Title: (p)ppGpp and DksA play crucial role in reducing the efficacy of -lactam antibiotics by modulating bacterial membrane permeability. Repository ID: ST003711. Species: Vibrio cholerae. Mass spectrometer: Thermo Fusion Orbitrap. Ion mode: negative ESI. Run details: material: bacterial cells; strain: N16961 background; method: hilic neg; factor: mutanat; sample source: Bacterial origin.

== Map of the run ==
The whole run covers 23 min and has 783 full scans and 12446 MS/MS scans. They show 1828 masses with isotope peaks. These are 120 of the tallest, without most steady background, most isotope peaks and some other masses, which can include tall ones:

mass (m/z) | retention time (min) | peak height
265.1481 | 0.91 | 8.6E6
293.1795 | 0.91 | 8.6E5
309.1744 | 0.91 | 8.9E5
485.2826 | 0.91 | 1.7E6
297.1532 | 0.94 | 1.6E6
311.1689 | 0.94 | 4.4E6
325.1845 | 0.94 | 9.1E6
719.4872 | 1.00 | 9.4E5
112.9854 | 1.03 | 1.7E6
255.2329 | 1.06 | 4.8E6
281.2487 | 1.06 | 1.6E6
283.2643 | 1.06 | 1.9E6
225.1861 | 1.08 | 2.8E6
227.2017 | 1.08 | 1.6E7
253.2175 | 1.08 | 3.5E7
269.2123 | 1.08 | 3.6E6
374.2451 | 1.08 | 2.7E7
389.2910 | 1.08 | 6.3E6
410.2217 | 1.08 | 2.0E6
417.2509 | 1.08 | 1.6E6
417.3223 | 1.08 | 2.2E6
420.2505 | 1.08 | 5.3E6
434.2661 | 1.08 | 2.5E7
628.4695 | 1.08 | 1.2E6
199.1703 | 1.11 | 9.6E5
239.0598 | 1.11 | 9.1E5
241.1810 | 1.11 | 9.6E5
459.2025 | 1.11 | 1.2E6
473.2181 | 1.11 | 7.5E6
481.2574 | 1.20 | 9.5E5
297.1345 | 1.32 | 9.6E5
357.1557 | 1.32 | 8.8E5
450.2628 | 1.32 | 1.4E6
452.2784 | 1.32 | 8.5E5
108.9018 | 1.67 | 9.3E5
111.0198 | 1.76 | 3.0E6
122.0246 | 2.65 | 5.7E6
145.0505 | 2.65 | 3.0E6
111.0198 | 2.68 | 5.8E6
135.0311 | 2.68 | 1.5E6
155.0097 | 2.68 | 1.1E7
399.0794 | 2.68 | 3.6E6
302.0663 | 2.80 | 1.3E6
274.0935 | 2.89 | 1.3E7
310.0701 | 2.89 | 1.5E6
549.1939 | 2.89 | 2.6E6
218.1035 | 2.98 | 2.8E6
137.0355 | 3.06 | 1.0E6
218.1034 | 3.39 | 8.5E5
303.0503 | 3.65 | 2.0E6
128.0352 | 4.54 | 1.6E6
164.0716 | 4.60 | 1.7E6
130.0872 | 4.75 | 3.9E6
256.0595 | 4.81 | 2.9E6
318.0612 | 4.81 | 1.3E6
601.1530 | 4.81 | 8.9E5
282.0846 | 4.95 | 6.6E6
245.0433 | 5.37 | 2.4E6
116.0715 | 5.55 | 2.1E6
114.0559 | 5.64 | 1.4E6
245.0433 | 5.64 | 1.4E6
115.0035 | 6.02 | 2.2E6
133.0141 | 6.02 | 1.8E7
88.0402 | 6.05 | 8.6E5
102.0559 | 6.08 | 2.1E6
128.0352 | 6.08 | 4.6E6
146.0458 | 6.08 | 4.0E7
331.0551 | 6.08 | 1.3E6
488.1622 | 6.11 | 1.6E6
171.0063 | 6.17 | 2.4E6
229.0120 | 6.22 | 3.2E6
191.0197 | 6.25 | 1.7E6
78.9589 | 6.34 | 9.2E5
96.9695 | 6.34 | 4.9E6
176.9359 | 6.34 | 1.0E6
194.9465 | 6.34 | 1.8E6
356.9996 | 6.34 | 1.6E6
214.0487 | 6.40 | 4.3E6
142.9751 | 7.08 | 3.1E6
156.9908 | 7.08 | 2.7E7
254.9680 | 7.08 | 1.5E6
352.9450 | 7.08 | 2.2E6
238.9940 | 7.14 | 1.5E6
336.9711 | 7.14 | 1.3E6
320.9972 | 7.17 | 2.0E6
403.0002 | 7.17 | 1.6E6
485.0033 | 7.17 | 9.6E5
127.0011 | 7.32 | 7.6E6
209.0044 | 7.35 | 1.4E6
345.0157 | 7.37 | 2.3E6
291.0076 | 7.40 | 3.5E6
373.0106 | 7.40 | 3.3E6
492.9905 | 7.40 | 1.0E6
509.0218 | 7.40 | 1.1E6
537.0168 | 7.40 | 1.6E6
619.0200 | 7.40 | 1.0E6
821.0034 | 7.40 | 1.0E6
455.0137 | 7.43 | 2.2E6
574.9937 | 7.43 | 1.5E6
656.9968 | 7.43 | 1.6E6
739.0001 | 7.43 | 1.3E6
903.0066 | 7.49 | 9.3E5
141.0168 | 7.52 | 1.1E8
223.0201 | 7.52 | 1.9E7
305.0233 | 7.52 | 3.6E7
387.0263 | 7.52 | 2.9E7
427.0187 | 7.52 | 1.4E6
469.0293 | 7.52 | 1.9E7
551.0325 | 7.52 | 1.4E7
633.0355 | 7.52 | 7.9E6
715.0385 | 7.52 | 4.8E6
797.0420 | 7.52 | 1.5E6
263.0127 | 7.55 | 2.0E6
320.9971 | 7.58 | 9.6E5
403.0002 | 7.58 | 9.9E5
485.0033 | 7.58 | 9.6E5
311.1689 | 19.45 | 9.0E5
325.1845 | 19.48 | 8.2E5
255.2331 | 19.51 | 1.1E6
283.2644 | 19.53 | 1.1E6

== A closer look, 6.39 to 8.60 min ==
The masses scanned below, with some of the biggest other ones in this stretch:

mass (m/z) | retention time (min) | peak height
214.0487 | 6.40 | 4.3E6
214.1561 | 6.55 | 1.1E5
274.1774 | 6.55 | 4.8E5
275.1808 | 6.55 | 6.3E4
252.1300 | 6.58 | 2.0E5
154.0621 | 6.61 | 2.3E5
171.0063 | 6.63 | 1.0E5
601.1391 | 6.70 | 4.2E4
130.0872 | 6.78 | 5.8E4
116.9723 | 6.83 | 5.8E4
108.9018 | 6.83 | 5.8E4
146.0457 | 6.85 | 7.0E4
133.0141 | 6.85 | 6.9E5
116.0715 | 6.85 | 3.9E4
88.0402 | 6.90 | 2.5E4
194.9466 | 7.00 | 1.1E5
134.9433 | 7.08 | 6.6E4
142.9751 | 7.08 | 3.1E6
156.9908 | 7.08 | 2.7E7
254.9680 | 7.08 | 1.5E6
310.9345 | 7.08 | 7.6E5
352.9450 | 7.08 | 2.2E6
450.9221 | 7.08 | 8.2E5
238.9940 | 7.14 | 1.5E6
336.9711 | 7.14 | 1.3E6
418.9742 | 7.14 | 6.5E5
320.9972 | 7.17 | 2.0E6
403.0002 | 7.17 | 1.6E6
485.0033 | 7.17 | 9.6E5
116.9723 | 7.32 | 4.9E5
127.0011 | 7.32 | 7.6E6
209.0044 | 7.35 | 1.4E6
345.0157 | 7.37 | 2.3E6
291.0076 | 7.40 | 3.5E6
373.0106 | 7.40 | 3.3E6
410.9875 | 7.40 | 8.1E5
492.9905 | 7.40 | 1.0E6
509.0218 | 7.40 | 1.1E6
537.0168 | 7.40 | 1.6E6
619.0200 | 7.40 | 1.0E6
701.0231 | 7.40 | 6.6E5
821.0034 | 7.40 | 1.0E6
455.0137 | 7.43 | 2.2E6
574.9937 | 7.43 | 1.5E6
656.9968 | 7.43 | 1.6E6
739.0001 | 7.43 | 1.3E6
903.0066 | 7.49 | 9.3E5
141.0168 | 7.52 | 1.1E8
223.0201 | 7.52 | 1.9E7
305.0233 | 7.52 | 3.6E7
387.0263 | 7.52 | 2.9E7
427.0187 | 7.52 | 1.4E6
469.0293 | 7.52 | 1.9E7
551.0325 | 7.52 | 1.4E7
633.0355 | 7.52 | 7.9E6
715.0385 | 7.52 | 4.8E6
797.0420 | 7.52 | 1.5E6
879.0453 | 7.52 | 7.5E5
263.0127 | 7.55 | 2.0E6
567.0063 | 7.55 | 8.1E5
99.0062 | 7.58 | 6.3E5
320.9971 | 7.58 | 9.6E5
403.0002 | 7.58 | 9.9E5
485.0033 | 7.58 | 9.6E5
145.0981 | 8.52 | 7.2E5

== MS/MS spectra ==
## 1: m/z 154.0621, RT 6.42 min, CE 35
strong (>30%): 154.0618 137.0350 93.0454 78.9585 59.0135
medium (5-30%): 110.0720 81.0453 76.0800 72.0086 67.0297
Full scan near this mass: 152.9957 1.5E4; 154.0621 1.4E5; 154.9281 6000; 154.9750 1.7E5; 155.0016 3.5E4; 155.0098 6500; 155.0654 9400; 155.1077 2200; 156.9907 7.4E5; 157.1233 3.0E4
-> The ion is C6H8N3O2-. Class: Carboxylic acids and derivatives.

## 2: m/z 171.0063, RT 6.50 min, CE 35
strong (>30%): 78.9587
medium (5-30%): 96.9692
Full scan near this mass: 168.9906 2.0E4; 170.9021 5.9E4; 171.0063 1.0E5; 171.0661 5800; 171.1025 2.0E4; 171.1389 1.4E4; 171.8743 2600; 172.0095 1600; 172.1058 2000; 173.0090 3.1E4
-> The ion is C3H8O6P-.

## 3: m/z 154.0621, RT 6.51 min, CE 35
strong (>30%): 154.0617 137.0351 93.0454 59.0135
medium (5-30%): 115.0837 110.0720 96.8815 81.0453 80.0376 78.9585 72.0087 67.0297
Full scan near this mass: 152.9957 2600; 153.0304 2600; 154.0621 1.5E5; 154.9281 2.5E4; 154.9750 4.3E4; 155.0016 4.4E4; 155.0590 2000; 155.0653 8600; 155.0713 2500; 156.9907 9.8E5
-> Level 3: C6H9N3O2 | [M-H]- | histidine or isomer | NC(Cc1cnc[nH]1)C(=O)O. (Organic acids and derivatives / Carboxylic acids and derivatives)

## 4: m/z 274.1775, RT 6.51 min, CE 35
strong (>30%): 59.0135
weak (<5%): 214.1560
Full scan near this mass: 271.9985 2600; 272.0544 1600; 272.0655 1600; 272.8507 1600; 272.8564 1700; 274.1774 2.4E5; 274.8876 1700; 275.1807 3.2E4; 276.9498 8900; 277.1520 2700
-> The ion is C12H24N3O4-.

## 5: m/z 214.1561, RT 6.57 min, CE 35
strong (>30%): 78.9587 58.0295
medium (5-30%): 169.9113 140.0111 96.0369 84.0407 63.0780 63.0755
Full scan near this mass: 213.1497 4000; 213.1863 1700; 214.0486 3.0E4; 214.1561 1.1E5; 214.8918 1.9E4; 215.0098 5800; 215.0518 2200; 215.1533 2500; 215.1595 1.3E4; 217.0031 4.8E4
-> Ion formula probably C10H20N3O2-. A better scan would help confirm this. Much of the strong signal is not assigned to this ion.

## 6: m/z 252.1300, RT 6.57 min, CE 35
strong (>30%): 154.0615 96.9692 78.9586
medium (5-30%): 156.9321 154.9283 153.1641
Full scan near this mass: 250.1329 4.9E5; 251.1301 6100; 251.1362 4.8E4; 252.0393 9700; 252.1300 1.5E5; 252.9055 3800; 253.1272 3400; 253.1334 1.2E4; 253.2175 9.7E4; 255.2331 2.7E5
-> Formula: undetermined. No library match.

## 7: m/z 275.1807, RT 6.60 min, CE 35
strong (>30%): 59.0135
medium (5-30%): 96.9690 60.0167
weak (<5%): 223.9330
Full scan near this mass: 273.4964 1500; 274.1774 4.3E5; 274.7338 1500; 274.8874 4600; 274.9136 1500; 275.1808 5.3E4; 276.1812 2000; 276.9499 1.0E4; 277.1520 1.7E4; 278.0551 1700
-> The ion is C12H24N3O4-. What was isolated is the M+1 isotope of that ion.

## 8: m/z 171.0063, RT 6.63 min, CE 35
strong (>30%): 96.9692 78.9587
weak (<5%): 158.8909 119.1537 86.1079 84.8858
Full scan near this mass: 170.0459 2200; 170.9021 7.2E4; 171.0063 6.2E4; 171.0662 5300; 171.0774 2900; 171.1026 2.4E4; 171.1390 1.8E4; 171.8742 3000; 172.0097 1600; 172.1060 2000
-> The ion is C3H8O6P-.

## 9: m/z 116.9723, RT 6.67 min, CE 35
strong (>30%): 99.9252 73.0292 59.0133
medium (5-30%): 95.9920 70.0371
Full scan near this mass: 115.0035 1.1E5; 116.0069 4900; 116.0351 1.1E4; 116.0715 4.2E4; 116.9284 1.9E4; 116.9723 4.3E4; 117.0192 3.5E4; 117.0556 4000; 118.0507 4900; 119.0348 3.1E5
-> Formula: undetermined. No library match. The spectrum may be mixed.

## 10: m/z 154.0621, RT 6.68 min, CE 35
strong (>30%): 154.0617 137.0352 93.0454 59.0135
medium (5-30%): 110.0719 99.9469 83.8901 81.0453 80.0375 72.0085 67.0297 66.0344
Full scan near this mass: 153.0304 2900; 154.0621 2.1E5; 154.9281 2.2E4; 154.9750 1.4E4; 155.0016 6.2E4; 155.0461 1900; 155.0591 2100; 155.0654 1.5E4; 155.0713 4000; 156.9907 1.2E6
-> The precursor loses H3N (ammonia) to 137.0352. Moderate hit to histidine, c1nc[nH]c1CC(N)C(=O)O; C6H9N3O2 as [M-H]-. The formula is firmer than the structure. (Organic acids and derivatives > Carboxylic acids and derivatives)

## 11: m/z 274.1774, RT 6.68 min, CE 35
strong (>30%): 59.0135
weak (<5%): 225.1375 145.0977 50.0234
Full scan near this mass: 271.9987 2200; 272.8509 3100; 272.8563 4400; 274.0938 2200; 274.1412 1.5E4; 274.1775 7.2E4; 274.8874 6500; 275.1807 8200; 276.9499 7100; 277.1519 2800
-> Assigned product ions: 145.0977 C6H13N2O2-, 59.0135 C2H3O2-. The ion is C12H24N3O4-.

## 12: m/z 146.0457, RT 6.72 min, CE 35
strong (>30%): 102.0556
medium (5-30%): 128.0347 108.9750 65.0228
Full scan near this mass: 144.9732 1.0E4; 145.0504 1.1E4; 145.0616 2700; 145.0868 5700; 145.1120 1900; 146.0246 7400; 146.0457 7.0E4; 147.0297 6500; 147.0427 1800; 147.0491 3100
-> Fragments: 128.0347 C5H6NO3-, 102.0556 C4H8NO2-. The ion is C5H8NO4-. Class: Carboxylic acids and derivatives.

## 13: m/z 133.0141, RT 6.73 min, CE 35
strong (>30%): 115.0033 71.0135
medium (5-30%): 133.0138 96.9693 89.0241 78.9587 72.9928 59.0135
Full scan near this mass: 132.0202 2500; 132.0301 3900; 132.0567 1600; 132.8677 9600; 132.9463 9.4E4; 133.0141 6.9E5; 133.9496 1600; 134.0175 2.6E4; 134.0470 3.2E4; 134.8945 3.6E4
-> Assigned product ions: 115.0033 C4H3O4-, 89.0241 C3H5O3-, 72.9928 C2HO3-, 71.0135 C3H3O2-, 59.0135 C2H3O2-. The ion is C4H5O5-.

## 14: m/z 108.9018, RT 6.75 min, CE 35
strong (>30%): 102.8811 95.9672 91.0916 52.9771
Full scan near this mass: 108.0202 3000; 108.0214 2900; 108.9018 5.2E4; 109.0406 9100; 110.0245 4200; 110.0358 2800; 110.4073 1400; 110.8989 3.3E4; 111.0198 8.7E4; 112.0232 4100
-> Reads as inorganic or metal-containing ion.

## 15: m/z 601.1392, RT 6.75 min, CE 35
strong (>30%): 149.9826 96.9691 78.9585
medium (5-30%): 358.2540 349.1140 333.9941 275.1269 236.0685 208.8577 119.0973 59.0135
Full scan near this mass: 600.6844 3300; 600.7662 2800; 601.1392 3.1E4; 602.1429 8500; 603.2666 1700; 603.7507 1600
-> Formula candidates: C19H30N4O16P- 0.29. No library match.

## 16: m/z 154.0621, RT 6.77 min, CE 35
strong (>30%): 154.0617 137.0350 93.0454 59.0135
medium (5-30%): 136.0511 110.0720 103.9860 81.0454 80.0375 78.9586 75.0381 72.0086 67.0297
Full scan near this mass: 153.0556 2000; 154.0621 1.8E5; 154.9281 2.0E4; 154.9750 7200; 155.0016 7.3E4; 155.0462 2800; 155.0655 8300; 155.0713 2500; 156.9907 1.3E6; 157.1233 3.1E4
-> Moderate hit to histidine, NC(Cc1cnc[nH]1)C(=O)O; C6H9N3O2 as [M-H]-. The formula is firmer than the structure. Belongs to Organic acids and derivatives / Carboxylic acids and derivatives.

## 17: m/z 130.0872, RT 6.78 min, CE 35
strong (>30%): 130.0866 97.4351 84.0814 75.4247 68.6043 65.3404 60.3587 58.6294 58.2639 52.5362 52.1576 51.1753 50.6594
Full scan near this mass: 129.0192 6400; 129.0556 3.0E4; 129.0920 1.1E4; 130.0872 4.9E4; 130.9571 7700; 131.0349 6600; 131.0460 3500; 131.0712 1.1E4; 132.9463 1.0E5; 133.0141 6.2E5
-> Precursor loses CH2O2 to 84.0814. Ion formula probably C6H12NO2-. A better scan would help confirm this. Much of the strong signal is not assigned to this ion.

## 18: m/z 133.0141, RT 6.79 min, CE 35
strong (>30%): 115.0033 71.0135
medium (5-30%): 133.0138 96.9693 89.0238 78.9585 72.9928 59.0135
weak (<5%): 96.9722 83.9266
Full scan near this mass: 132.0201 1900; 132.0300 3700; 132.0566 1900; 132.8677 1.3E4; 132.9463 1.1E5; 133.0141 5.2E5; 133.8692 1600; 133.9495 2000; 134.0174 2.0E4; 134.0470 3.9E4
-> Malic acid, C4H6O5, [M-H]-, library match (level 2). SMILES O=C(O)CC(O)C(=O)O Isomers are not excluded. Class: Organic acids and derivatives > Hydroxy acids and derivatives.

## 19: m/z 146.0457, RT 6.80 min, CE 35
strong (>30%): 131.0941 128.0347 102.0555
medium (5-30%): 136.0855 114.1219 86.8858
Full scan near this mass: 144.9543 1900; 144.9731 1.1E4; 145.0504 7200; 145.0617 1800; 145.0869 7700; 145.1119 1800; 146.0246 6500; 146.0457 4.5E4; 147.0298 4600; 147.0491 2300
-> Assigned product ions: 128.0347 C5H6NO3-, 102.0555 C4H8NO2-. The ion is C5H8NO4-. Class: Carboxylic acids and derivatives.

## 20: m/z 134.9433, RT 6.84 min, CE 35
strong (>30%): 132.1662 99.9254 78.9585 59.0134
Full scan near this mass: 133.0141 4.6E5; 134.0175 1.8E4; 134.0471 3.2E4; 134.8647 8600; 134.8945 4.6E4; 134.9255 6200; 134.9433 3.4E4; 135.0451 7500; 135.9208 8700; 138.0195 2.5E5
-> Reads as inorganic or metal-containing ion. A better scan would help confirm this. The spectrum may be mixed.

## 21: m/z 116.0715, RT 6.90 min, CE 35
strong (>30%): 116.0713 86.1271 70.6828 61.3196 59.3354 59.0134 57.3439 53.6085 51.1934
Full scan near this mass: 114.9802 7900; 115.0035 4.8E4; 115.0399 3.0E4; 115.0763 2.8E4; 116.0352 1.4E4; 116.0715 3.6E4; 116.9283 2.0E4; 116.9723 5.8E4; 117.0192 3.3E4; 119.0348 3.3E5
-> The ion is C5H10NO2-. A better scan would help confirm this. Much of the strong signal is not assigned to this ion.

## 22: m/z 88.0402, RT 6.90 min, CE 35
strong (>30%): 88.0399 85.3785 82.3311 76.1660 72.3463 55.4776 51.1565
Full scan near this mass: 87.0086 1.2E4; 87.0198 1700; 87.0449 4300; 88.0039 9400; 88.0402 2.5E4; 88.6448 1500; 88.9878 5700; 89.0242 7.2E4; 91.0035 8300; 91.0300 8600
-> Ion formula probably C3H6NO2-. Possibly formed in the source. Much of the strong signal is not assigned to this ion.

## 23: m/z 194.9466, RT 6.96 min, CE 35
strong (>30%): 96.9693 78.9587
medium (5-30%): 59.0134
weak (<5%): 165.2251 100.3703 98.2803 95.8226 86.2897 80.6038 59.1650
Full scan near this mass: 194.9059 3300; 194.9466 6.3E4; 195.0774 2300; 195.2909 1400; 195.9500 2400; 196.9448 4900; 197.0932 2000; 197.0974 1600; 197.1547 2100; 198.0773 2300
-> Precursor loses H3PO4 to 96.9693. Probably not a sample metabolite as such: salt cluster ion, C2H5O6PK-.

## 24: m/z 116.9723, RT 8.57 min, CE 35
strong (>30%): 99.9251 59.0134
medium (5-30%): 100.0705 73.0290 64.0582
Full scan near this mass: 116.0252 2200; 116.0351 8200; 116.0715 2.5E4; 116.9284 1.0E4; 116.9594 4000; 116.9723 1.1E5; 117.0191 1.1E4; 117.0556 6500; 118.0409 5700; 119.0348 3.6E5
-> Formula: undetermined. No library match.

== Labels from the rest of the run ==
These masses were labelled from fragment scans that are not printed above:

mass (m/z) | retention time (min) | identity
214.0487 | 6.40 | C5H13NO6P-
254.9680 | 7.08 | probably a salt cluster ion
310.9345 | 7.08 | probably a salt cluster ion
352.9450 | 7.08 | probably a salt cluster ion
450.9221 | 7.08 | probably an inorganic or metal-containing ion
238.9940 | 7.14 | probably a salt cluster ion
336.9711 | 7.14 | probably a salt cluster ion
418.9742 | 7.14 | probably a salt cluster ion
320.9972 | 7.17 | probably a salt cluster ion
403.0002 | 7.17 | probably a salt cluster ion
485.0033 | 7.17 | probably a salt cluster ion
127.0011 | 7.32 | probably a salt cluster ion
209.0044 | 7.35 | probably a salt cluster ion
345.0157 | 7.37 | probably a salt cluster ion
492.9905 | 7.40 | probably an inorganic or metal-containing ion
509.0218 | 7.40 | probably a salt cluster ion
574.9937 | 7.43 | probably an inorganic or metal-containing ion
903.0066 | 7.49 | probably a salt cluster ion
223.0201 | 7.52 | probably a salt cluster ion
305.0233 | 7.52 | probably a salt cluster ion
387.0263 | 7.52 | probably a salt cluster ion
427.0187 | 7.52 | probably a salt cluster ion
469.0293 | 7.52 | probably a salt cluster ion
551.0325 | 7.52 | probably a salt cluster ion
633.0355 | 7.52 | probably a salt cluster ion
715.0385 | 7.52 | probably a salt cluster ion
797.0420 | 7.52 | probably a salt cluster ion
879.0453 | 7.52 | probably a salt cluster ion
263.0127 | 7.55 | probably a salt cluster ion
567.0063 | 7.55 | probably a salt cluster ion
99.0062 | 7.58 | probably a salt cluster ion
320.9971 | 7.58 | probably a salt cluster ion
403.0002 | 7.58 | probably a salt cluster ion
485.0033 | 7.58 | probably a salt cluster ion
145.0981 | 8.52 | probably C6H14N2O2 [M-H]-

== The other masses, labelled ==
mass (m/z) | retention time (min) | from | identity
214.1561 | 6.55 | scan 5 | tentatively C10H20N3O2- (the spectrum may be mixed)
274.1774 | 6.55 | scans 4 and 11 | C12H24N3O4-
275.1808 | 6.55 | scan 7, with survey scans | probably an isotope peak of 274.1774
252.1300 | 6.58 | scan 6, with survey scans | probably an isotope peak of 250.1329
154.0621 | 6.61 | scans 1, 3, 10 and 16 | tentatively histidine or an isomer, C6H9N3O2 [M-H]-
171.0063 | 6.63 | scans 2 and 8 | C3H8O6P-
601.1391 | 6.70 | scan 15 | unassigned
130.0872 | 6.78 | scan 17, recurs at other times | tentatively C6H12NO2- (the spectrum may be mixed) (perhaps background, or a peak's tail)
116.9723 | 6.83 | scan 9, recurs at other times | unassigned (perhaps background, or a peak's tail)
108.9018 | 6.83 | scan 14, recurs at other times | probably an inorganic or metal-containing ion (perhaps background, or a peak's tail)
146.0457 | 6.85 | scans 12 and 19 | C5H8NO4-
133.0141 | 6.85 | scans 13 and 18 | putatively Malic acid, C4H6O5 [M-H]-
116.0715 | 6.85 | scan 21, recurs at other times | probably C5H10NO2- (the spectrum may be mixed) (perhaps background, or a peak's tail)
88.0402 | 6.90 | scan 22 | tentatively C3H6NO2- (the spectrum may be mixed)
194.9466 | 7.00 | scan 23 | probably a salt cluster ion
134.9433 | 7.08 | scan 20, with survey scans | probably an isotope peak of 132.9463
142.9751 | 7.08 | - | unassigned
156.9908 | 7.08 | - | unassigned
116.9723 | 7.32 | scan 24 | unassigned
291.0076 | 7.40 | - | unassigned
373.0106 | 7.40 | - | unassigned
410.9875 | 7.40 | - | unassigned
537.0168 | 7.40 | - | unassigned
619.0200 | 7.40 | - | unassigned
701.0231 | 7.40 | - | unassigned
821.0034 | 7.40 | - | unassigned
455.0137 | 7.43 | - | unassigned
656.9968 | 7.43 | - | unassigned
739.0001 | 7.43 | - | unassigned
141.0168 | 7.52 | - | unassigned